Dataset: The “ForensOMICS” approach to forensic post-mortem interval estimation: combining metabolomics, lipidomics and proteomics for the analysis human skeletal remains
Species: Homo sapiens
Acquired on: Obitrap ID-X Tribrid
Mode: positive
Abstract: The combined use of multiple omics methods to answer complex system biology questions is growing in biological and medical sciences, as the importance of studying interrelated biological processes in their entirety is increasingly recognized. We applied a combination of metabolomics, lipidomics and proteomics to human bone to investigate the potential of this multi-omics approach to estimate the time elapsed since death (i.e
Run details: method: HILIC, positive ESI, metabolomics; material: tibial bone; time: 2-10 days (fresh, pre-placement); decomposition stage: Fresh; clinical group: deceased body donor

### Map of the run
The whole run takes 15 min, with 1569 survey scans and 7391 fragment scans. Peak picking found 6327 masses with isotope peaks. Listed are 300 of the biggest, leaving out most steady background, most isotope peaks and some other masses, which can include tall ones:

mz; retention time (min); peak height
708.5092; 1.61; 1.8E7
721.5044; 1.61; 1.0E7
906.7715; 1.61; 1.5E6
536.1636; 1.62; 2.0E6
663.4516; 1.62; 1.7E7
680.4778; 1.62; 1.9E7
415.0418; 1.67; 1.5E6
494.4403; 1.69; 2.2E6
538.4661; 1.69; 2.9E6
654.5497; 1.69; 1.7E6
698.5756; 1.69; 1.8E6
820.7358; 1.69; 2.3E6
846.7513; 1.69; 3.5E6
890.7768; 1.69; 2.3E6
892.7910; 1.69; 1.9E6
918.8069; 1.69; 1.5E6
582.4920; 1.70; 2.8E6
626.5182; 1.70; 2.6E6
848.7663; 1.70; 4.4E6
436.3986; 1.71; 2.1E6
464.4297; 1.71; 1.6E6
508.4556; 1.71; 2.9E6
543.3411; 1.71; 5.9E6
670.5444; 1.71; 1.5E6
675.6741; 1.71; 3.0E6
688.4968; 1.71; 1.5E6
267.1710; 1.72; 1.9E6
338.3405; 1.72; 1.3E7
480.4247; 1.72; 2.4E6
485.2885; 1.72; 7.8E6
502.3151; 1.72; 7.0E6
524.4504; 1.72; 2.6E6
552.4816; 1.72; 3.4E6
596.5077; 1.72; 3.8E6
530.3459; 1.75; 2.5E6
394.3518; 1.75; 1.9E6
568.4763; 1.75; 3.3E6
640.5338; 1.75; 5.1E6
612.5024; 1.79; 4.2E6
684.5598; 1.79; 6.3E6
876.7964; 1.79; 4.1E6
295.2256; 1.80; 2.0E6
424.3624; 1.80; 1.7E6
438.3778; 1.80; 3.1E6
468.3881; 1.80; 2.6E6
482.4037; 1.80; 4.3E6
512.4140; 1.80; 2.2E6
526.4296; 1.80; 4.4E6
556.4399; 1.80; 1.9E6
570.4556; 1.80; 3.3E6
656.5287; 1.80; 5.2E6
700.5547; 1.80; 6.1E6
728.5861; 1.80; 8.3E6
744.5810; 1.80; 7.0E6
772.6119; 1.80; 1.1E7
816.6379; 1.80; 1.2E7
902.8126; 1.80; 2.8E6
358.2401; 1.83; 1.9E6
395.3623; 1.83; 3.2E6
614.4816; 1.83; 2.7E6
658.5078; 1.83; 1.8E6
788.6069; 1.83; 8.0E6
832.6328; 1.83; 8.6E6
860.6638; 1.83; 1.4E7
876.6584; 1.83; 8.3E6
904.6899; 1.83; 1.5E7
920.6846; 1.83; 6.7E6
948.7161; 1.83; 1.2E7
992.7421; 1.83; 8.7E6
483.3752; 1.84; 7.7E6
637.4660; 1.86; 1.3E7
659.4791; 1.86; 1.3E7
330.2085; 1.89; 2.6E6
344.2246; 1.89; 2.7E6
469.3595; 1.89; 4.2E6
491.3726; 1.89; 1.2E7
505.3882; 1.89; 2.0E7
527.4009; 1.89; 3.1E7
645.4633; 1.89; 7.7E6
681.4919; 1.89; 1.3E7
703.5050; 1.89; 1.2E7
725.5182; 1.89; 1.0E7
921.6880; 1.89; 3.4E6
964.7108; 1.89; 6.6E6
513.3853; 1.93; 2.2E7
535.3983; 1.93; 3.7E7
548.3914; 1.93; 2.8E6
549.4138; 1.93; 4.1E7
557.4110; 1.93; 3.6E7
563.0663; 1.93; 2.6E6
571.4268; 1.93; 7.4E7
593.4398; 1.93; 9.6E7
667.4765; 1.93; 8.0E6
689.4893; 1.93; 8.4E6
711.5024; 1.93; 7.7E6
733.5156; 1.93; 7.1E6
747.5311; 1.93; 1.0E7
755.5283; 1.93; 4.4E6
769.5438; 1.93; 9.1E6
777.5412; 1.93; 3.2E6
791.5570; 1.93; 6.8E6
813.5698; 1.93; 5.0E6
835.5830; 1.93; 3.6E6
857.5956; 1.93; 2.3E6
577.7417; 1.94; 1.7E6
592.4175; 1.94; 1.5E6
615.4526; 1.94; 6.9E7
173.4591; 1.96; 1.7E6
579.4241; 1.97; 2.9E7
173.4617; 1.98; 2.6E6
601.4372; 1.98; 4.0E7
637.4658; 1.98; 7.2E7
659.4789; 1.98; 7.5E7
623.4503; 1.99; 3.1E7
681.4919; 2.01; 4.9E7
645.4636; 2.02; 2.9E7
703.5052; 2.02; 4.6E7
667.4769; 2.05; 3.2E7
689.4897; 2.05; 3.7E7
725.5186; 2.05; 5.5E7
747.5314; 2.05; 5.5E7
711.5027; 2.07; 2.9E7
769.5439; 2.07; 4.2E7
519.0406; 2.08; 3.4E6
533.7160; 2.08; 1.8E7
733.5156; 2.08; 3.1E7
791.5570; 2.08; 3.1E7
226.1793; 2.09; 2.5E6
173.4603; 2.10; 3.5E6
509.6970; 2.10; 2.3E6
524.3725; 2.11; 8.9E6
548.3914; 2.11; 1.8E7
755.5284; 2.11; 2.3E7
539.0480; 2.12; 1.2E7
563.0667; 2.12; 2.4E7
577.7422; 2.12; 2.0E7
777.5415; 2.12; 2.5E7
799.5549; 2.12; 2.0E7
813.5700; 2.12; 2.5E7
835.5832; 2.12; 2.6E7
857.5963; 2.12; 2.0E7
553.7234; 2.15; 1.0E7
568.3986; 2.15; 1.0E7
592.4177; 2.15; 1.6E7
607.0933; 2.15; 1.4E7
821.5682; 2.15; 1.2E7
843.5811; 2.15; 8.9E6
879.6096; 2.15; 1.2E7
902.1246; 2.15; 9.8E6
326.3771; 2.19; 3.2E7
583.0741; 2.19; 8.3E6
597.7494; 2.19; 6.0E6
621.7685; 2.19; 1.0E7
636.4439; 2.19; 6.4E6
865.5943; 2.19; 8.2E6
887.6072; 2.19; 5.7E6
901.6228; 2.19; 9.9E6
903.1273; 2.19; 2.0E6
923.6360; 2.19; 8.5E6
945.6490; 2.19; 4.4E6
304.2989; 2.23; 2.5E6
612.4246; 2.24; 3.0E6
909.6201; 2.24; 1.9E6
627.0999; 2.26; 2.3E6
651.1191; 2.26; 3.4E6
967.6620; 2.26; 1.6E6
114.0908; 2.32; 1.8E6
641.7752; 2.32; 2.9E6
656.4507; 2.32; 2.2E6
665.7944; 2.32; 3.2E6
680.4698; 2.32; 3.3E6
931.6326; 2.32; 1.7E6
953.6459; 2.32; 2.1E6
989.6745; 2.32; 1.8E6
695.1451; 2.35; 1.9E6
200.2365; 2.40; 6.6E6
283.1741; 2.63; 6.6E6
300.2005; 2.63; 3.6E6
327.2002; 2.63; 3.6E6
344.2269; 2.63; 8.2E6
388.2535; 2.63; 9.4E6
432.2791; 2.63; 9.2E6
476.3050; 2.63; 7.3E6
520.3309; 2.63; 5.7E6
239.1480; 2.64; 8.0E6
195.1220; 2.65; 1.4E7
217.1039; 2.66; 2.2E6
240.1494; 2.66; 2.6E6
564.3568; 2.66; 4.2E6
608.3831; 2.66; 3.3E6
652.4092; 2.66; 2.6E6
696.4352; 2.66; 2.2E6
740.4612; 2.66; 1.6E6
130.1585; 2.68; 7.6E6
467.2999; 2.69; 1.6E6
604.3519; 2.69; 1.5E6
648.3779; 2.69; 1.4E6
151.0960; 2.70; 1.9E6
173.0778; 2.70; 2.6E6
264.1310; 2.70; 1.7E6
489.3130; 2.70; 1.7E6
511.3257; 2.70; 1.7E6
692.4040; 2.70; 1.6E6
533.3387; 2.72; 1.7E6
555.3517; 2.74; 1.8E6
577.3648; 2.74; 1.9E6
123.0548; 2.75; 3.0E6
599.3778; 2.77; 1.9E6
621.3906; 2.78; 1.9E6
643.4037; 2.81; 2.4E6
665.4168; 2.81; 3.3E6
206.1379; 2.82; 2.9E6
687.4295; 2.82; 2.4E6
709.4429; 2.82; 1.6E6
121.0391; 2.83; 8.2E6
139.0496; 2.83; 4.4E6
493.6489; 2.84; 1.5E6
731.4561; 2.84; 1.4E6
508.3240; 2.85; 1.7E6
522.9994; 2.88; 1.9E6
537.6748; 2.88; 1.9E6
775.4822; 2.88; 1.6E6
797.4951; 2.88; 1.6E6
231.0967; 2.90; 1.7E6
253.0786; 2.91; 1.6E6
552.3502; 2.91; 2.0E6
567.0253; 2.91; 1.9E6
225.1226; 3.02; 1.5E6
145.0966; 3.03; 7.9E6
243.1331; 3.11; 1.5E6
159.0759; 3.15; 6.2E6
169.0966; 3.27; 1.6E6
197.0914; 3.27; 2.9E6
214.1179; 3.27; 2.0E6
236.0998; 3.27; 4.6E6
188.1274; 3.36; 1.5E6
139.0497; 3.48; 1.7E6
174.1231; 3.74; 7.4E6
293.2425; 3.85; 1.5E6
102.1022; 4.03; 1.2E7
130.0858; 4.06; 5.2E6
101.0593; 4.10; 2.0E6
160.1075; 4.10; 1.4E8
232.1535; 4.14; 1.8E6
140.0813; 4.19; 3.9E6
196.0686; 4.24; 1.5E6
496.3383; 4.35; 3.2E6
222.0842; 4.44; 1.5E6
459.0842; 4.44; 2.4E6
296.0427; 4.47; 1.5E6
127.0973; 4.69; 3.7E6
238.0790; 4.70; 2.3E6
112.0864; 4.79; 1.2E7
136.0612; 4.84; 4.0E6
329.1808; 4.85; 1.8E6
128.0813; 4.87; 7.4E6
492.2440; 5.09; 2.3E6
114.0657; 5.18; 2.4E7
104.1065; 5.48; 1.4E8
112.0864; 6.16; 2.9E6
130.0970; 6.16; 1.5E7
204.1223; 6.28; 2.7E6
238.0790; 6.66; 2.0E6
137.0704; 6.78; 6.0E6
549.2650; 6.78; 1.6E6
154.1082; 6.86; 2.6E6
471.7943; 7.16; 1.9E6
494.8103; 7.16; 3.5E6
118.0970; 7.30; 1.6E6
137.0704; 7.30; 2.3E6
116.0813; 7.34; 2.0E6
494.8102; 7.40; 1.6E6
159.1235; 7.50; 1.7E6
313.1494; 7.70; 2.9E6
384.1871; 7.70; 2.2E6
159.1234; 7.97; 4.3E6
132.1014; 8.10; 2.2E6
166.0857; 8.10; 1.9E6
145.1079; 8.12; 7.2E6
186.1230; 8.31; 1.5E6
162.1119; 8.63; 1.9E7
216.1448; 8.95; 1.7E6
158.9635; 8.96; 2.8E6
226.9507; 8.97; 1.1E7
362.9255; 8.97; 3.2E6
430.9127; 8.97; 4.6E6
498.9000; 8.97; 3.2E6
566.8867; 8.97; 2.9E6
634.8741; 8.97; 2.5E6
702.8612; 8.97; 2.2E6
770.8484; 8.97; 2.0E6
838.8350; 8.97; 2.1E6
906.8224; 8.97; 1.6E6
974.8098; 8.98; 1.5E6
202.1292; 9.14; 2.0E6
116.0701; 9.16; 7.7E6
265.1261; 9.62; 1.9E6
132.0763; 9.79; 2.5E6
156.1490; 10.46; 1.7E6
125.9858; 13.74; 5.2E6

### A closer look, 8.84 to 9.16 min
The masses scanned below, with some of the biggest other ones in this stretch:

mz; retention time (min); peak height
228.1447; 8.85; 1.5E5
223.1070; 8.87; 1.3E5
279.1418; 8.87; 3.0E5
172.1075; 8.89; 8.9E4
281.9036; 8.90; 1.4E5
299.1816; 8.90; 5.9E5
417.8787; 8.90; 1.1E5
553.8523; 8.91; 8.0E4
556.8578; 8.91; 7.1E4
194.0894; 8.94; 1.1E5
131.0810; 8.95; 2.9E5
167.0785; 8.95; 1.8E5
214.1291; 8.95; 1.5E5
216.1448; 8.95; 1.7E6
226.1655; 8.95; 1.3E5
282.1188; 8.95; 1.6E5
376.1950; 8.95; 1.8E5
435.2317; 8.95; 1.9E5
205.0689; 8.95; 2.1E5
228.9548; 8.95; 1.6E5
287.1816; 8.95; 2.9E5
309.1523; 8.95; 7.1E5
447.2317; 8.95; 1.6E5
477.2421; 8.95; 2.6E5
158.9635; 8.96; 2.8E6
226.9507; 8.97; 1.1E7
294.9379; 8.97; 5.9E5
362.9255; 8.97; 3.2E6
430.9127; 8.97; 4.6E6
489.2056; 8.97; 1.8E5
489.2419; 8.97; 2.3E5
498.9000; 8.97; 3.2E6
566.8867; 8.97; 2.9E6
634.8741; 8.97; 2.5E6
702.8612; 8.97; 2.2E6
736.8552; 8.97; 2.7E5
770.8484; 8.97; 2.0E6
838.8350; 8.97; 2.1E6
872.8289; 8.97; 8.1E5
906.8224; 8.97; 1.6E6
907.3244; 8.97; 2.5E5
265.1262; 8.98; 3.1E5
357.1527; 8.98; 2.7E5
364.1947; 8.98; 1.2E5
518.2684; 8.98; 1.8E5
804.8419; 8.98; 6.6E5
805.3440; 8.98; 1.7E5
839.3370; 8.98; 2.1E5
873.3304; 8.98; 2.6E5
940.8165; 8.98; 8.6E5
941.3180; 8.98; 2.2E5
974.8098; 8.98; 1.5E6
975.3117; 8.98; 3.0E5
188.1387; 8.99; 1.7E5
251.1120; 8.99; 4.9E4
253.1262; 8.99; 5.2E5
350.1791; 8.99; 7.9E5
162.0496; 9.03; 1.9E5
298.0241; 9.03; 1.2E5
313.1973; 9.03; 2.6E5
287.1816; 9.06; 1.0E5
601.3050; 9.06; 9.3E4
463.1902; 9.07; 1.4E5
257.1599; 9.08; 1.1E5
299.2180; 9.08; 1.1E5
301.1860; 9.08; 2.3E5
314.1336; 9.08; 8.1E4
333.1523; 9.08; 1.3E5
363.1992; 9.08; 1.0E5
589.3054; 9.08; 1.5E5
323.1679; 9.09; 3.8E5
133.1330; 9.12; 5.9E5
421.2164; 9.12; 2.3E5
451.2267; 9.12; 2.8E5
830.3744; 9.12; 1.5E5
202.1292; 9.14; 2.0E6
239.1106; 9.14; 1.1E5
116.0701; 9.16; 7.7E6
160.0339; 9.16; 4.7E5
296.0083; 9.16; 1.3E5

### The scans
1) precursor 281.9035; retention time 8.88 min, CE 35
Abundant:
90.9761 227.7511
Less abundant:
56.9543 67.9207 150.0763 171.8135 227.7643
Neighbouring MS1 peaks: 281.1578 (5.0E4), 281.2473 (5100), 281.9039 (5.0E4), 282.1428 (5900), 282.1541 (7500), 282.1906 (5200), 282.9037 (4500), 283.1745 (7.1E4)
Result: Reads as inorganic or metal-containing ion. (p = 0.65)

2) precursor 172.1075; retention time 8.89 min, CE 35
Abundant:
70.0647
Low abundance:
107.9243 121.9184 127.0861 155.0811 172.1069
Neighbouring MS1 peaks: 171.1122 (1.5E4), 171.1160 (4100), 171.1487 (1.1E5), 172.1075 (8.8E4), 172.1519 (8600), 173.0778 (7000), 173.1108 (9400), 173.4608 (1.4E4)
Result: C7H14N3O2+; most likely C7H13N3O2 as [M+H]+. No structure assigned. (p = 0.85).
Possible structures (probability):
Cyclo-prolylglycine, O=C1NCC(=O)N2CCCC12 as [M+NH4]+ 0.12
N-(2-amino-2-oxoethyl)pyrrolidine-2-carboxamide, NC(=O)CNC(=O)C1CCCN1 as [M+H]+ 0.11
8-amino-[1,4]diazonane-2,5-dione, NC1CCCNC(=O)CNC1=O as [M+H]+ 0.04
not listed 0.73

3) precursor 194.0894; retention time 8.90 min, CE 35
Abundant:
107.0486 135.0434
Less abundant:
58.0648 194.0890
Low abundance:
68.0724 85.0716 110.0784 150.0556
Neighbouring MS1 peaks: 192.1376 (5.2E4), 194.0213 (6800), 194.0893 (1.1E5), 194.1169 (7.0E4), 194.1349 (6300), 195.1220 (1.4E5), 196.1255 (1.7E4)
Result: Tentative composition C7H13N3NaO2+.

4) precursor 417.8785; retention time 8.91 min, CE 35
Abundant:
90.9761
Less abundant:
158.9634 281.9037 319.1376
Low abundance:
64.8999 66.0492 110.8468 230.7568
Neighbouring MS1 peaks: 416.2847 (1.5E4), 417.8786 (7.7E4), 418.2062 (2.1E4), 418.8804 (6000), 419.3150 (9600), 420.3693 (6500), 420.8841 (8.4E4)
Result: Reads as inorganic or metal-containing ion. A better scan would help confirm this. (p = 0.78)

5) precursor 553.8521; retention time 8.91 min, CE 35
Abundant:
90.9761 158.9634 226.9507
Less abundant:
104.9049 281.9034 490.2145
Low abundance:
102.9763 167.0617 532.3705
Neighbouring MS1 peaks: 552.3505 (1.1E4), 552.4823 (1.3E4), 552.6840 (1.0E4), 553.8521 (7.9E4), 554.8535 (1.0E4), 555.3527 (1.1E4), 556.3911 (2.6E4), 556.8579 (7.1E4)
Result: Reads as inorganic or metal-containing ion. (p = 0.80)

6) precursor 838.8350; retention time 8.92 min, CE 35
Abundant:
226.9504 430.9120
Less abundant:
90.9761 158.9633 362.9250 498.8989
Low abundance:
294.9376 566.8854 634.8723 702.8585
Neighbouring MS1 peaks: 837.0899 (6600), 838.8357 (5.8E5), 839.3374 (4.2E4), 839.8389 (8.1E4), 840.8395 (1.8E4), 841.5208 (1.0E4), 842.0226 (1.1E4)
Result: Reads as salt cluster ion. A better scan would help confirm this. (p = 0.88)

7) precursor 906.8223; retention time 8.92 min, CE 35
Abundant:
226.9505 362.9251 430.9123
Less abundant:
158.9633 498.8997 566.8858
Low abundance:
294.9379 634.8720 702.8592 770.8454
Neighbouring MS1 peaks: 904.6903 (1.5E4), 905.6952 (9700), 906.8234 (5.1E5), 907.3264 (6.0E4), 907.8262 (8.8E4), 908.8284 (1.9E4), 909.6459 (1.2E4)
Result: Reads as salt cluster ion. (p = 0.90)

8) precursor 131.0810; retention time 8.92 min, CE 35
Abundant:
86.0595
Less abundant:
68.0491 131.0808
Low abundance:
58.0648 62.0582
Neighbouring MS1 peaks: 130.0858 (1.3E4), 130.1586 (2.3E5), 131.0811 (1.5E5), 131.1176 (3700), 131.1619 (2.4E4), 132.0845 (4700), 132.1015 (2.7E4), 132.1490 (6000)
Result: Peaks explained: 86.0595 C4H8NO+, 68.0491 C4H6N+, 58.0648 C3H8N+. C5H11N2O2+; most likely C5H10N2O2 as [M+H]+. No structure assigned. (p = 0.99). Class: Carboxylic acids and derivatives.
Possible structures for C5H10N2O2 [M+H]+ (probability):
4-hydroxypyrrolidine-2-carboxamide, NC(=O)C1CC(O)CN1 0.28
N-(3-hydroxypyrrolidin-2-yl)formamide, O=CNC1NCCC1O 0.03
not listed 0.69

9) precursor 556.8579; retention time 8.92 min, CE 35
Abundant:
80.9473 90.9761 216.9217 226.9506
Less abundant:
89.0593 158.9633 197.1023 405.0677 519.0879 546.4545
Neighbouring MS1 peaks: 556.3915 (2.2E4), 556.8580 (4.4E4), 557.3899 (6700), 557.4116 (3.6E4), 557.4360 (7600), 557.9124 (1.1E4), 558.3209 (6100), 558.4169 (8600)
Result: Reads as inorganic or metal-containing ion. (p = 0.80) The spectrum may be mixed.

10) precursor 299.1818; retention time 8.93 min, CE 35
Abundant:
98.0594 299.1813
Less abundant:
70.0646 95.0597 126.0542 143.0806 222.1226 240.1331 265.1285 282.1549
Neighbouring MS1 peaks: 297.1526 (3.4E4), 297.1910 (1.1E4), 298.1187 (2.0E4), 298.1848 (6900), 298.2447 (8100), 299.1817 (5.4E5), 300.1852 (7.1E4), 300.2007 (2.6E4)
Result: Peaks explained: 98.0594 C5H8NO+, 70.0646 C4H8N+. C12H23N6O3+; most likely C12H22N6O3 as [M+H]+. No structure assigned. (p = 0.93).
Possible structures for C12H22N6O3 [M+H]+ (probability):
NC(=O)C(CCCN=C(N)N)NC(=O)CN1CCCC1=O (in silico) 0.09
NC(=O)C(CCCN=C(N)N)NC(=O)C1CCCN1C=O (in silico) 0.05
not listed 0.86

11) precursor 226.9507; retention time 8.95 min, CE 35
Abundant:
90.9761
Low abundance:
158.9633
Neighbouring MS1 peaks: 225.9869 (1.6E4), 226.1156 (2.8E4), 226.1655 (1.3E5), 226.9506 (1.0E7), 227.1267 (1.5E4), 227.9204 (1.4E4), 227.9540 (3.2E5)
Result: Reads as salt cluster ion. (p = 0.97)

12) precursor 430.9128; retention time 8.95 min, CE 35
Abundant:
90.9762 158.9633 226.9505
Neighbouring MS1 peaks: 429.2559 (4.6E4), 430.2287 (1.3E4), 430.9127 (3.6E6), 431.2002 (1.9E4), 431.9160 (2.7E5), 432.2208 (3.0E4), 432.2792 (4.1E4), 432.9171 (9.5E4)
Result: Reads as salt cluster ion. (p = 0.84)

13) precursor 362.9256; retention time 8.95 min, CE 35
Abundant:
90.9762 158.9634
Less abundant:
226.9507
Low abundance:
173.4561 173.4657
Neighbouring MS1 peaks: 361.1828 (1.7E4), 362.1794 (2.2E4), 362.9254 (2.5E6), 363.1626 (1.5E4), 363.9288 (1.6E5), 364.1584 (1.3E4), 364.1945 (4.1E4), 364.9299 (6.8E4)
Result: Reads as salt cluster ion. (p = 0.80)

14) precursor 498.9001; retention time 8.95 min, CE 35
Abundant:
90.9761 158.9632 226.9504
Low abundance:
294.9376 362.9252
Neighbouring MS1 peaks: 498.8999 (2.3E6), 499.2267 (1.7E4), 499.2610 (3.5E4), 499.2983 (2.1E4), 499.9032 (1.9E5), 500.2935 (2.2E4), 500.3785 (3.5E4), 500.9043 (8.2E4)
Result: Reads as salt cluster ion. (p = 0.96)

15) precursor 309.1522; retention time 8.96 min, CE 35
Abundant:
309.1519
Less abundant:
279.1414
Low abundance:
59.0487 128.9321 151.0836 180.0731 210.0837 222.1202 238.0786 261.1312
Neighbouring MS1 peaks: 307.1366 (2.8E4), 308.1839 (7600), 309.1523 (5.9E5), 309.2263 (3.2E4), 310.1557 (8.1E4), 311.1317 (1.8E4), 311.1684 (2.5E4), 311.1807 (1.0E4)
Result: Precursor loses CH2O to 279.1414. Assigned product ions: 279.1414 C11H20N4NaO3+, 261.1312 C11H18N4NaO2+, 222.1202 C9H17N3NaO2+, 59.0487 C3H7O+. C12H22N4NaO4+; most likely C12H22N4O4 as [M+Na]+. No structure assigned. (p = 0.84)

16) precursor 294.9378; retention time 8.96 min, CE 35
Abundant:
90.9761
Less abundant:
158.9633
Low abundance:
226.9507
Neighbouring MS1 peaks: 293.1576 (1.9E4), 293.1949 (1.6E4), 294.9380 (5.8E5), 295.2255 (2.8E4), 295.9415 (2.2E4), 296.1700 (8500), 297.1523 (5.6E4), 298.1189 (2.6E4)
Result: Reads as salt cluster ion. (p = 0.80)

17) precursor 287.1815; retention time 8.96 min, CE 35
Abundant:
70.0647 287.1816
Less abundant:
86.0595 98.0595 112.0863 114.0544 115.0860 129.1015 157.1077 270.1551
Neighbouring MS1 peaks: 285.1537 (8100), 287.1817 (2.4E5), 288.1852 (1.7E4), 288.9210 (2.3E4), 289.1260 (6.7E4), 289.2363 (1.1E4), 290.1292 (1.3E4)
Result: Assigned ions: 115.0860 C5H11N2O+, 70.0647 C4H8N+. C11H23N6O3+; most likely C11H22N6O3 as [M+H]+. No structure assigned. (p = 0.98) Class: Carboxylic acids and derivatives.

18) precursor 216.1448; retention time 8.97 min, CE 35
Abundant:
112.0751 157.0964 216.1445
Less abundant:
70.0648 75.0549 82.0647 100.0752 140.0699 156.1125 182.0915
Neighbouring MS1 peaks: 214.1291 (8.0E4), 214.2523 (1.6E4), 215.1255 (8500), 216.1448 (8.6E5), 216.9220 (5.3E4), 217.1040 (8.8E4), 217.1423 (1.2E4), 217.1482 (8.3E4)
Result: Peaks explained: 157.0964 C7H13N2O2+, 112.0751 C6H10NO+. Likely NC(=O)CNC(=O)CCCCN=C(N)N (C8H17N5O2, [M+H]+). (p = 0.71). Class: Carboxylic acids and derivatives.
Possible structures for C8H17N5O2 [M+H]+ (probability):
NC(=O)CNC(=O)CCCCN=C(N)N 0.71
NCC(=O)NC(C=O)CCCN=C(N)N 0.05
not listed 0.24

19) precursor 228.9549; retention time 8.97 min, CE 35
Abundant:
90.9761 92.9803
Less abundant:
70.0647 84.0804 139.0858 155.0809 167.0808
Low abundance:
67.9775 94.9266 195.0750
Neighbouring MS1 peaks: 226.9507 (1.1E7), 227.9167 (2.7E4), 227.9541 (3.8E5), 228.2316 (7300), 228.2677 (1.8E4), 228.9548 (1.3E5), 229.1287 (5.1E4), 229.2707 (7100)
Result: Reads as inorganic or metal-containing ion. (p = 0.80)

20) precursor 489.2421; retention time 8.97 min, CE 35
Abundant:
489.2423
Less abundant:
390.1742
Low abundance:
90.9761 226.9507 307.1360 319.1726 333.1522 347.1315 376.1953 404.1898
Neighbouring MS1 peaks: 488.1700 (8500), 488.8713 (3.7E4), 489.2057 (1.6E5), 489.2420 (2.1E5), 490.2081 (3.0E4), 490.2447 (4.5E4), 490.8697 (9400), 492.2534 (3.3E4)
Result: Candidate ion formulas, none certain: C22H37N2O10+, score 0.70. Under C22H37N2O10+: assigned product ions: 404.1898 C18H30NO9+, 390.1742 C17H28NO9+, 347.1315 C15H23O9+, 333.1522 C15H25O8+.

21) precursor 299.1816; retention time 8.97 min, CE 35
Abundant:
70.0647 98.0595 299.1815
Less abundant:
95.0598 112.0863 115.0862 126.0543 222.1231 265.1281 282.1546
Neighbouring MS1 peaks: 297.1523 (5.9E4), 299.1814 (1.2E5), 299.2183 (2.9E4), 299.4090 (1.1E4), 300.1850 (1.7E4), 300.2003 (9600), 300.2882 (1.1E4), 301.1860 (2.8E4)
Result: Peaks explained: 222.1231 C11H16N3O2+, 115.0862 C5H11N2O+, 112.0863 C5H10N3+, 98.0595 C5H8NO+, 95.0598 C5H7N2+, 70.0647 C4H8N+. C12H23N6O3+; most likely C12H22N6O3 as [M+H]+. No structure assigned. (p = 0.92). Class: Carboxylic acids and derivatives.
Possible structures for C12H22N6O3 [M+H]+ (probability):
NC(=O)C(CCCN=C(N)N)NC(=O)CN1CCCC1=O (in silico) 0.09
NC(=O)C(CCCN=C(N)N)NC(=O)C1CCCN1C=O (in silico) 0.05
not listed 0.86

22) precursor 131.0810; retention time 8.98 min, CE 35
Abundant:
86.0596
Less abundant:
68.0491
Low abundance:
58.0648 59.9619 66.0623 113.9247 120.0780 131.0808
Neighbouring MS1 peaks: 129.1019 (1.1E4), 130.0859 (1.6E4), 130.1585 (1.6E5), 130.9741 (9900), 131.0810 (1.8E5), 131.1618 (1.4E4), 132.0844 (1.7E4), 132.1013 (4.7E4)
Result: Assigned ions: 86.0596 C4H8NO+, 68.0491 C4H6N+, 58.0648 C3H8N+. C5H11N2O2+; most likely C5H10N2O2 as [M+H]+. No structure assigned. (p = 0.99).
Possible structures for C5H10N2O2 [M+H]+ (probability):
4-hydroxypyrrolidine-2-carboxamide, NC(=O)C1CC(O)CN1 0.28
N-(3-hydroxypyrrolidin-2-yl)formamide, O=CNC1NCCC1O 0.03
not listed 0.69

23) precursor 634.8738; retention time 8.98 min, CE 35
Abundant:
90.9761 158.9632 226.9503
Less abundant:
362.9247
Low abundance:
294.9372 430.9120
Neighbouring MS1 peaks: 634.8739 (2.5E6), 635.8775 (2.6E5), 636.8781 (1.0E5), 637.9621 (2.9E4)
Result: Reads as salt cluster ion. (p = 0.80)

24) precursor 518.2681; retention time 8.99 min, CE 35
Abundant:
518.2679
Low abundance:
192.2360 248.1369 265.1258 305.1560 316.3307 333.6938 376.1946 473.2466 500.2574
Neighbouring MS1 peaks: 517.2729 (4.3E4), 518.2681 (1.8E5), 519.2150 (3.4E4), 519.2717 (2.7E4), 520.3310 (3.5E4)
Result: Precursor loses H2O to 500.2574, CH3NO to 473.2466.

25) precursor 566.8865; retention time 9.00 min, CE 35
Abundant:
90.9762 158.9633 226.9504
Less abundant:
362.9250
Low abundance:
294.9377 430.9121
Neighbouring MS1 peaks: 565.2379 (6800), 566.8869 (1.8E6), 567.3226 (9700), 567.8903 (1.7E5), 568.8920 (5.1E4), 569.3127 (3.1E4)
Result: Reads as salt cluster ion. (p = 0.80)

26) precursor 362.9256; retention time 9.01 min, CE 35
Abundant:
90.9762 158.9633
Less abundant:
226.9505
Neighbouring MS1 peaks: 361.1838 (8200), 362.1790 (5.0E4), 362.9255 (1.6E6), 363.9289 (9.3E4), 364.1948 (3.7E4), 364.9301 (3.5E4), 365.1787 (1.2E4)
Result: Reads as salt cluster ion. (p = 0.80)

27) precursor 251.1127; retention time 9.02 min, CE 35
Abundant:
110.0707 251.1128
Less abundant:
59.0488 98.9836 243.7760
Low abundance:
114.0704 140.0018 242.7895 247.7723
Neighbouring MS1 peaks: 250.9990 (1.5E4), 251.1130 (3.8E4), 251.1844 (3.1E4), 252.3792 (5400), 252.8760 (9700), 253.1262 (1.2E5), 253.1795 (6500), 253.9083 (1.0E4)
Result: Unknown. The spectrum may be mixed.

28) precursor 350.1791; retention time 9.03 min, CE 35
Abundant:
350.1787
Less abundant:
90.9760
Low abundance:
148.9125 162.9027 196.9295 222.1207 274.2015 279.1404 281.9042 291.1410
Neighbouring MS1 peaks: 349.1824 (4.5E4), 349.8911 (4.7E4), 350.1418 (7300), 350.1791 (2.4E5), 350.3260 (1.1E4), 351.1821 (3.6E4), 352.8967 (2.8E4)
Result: Tentative composition C14H25N5NaO4+. Another ion of the same compound would help confirm this.

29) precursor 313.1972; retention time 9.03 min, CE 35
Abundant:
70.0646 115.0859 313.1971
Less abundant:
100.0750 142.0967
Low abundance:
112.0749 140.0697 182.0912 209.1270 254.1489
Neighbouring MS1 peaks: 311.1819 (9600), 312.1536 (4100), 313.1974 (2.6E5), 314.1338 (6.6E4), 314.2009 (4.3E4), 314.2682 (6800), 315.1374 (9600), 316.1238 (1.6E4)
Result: Fragments: 142.0967 C6H12N3O+, 115.0859 C5H11N2O+, 100.0750 C5H10NO+, 70.0646 C4H8N+. C13H25N6O3+; most likely C13H24N6O3 as [M+H]+. No structure assigned. (p = 0.95). Class: Carboxylic acids and derivatives.
Possible structures for C13H24N6O3 [M+H]+ (probability):
NC(=O)C1CCCN1C(=O)CNC(=O)CCCCN=C(N)N (in silico) 0.22
not listed 0.78

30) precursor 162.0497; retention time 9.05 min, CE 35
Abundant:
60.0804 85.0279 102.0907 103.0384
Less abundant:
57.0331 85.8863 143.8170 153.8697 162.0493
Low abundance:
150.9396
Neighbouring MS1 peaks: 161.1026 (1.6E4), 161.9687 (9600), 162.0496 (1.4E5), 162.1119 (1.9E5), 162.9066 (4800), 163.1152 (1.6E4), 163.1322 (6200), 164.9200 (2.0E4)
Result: Not annotated. The spectrum may be mixed.

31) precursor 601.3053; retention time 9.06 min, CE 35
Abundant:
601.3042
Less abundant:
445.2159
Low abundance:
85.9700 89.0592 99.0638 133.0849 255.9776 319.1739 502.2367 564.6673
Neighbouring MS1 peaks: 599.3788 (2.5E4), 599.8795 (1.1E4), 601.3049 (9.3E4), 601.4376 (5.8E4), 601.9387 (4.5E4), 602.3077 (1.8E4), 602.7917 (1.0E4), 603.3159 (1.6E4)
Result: No confident match or formula. The spectrum may be mixed.

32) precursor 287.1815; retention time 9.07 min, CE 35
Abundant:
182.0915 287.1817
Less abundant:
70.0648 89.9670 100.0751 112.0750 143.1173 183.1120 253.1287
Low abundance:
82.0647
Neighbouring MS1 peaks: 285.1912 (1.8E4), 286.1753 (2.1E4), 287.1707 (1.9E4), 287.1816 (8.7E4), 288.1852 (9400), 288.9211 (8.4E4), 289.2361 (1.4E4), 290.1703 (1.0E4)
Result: Fragments: 183.1120 C9H15N2O2+, 182.0915 C8H12N3O2+, 112.0750 C6H10NO+, 100.0751 C5H10NO+. Tentative composition C11H23N6O3+. (p = 0.53)

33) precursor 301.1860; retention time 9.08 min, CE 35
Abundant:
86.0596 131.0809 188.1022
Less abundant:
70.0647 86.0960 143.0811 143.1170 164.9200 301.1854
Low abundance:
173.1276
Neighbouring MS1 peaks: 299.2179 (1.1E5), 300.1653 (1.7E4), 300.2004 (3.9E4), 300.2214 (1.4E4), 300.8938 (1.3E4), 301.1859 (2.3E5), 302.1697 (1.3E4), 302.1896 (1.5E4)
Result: Peaks explained: 188.1022 C7H14N3O3+, 131.0809 C5H11N2O2+, 86.0596 C4H8NO+. C13H25N4O4+; most likely C13H24N4O4 as [M+H]+. No structure assigned. (p = 1.00). Class: Carboxylic acids and derivatives.
Possible structures for C13H24N4O4 [M+H]+ (probability):
CC(C)CC(N)C(=O)NCC(=O)N1CC(O)CC1C(N)=O (in silico) 0.14
CCC(C)C(N)C(=O)NCC(=O)N1CC(O)CC1C(N)=O (in silico) 0.08
not listed 0.78

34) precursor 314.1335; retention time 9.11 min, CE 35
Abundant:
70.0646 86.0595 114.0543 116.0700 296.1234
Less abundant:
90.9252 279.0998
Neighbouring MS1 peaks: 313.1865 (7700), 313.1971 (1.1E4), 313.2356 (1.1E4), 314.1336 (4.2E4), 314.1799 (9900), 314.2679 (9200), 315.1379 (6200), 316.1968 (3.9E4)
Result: Peaks explained: 116.0700 C5H10NO2+, 114.0543 C5H8NO2+, 70.0646 C4H8N+. C13H20N3O6+; most likely C13H19N3O6 as [M+H]+. No structure assigned. (p = 0.97) Class: Carboxylic acids and derivatives.

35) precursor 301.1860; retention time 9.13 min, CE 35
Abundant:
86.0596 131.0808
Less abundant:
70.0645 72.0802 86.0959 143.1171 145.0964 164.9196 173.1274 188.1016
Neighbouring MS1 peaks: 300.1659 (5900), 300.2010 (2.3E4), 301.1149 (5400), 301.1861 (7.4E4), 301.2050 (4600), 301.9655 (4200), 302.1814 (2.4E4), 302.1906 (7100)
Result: Peaks explained: 131.0808 C5H11N2O2+, 86.0959 C5H12N+, 86.0596 C4H8NO+. C13H25N4O4+; most likely C13H24N4O4 as [M+H]+. No structure assigned. (p = 0.97). Class: Carboxylic acids and derivatives.
Possible structures for C13H24N4O4 [M+H]+ (probability):
CC(C)CC(N)C(=O)NCC(=O)N1CC(O)CC1C(N)=O (in silico) 0.14
CCC(C)C(N)C(=O)NCC(=O)N1CC(O)CC1C(N)=O (in silico) 0.08
not listed 0.78

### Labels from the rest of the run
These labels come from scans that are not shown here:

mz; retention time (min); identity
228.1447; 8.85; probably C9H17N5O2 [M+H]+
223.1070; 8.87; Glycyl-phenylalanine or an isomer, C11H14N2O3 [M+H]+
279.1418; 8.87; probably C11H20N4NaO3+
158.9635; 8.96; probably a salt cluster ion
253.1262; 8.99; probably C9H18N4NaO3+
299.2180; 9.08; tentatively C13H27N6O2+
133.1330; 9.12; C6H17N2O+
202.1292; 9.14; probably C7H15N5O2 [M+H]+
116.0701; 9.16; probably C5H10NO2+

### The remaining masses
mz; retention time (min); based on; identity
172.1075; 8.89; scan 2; probably C7H13N3O2 [M+H]+
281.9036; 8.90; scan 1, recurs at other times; probably an inorganic or metal-containing ion (perhaps background, or a peak's tail)
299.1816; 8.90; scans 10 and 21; probably C12H22N6O3 [M+H]+
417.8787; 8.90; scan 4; probably an inorganic or metal-containing ion
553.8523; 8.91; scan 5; probably an inorganic or metal-containing ion
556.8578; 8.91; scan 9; probably an inorganic or metal-containing ion
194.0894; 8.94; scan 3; tentatively C7H13N3NaO2+
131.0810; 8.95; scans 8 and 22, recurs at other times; probably C5H10N2O2 [M+H]+ (perhaps background, or a peak's tail)
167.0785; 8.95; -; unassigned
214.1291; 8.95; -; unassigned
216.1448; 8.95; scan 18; likely NC(=O)CNC(=O)CCCCN=C(N)N, C8H17N5O2 [M+H]+
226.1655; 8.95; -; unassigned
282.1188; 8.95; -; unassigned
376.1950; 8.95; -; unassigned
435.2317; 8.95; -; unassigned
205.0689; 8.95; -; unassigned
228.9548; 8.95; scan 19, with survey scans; probably an isotope peak of 226.9507
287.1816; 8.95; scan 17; probably C11H22N6O3 [M+H]+
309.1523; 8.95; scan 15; probably C12H22N4O4 [M+Na]+
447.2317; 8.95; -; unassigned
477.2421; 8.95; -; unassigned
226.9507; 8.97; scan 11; probably a salt cluster ion
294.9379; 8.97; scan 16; probably a salt cluster ion
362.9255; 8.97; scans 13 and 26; probably a salt cluster ion
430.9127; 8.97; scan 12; probably a salt cluster ion
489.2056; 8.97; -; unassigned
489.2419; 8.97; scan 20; unassigned
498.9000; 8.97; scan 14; probably a salt cluster ion
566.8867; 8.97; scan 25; probably a salt cluster ion
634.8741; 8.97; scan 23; probably a salt cluster ion
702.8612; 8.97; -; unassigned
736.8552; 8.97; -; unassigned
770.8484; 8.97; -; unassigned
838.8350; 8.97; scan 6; probably a salt cluster ion
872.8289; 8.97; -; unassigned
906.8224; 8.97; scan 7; probably a salt cluster ion
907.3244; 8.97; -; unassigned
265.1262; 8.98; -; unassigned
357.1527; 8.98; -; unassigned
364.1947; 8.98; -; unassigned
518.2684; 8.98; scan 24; unassigned
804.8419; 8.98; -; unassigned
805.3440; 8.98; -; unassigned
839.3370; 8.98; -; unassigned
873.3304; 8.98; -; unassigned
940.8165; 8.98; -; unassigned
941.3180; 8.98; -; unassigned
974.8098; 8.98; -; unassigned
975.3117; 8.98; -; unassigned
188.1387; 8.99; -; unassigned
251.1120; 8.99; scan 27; unassigned
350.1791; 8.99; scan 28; tentatively C14H25N5NaO4+
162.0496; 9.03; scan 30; unassigned
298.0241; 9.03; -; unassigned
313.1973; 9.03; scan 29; probably C13H24N6O3 [M+H]+
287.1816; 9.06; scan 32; tentatively C11H23N6O3+
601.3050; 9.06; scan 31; unassigned
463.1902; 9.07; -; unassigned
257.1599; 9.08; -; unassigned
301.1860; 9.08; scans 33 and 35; probably C13H24N4O4 [M+H]+
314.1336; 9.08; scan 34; probably C13H19N3O6 [M+H]+
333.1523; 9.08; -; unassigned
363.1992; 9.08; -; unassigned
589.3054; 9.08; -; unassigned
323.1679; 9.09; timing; probably [M+Na]+ of the molecule that gives 301.1860 (C13H24N4O4)
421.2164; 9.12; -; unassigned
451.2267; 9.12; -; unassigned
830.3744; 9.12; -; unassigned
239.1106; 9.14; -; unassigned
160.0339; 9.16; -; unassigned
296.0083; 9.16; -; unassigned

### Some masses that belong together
- At 9.08 min, 2 masses probably come from one molecule, C13H24N4O4: 301.1860 [M+H]+ and 323.1679 [M+Na]+.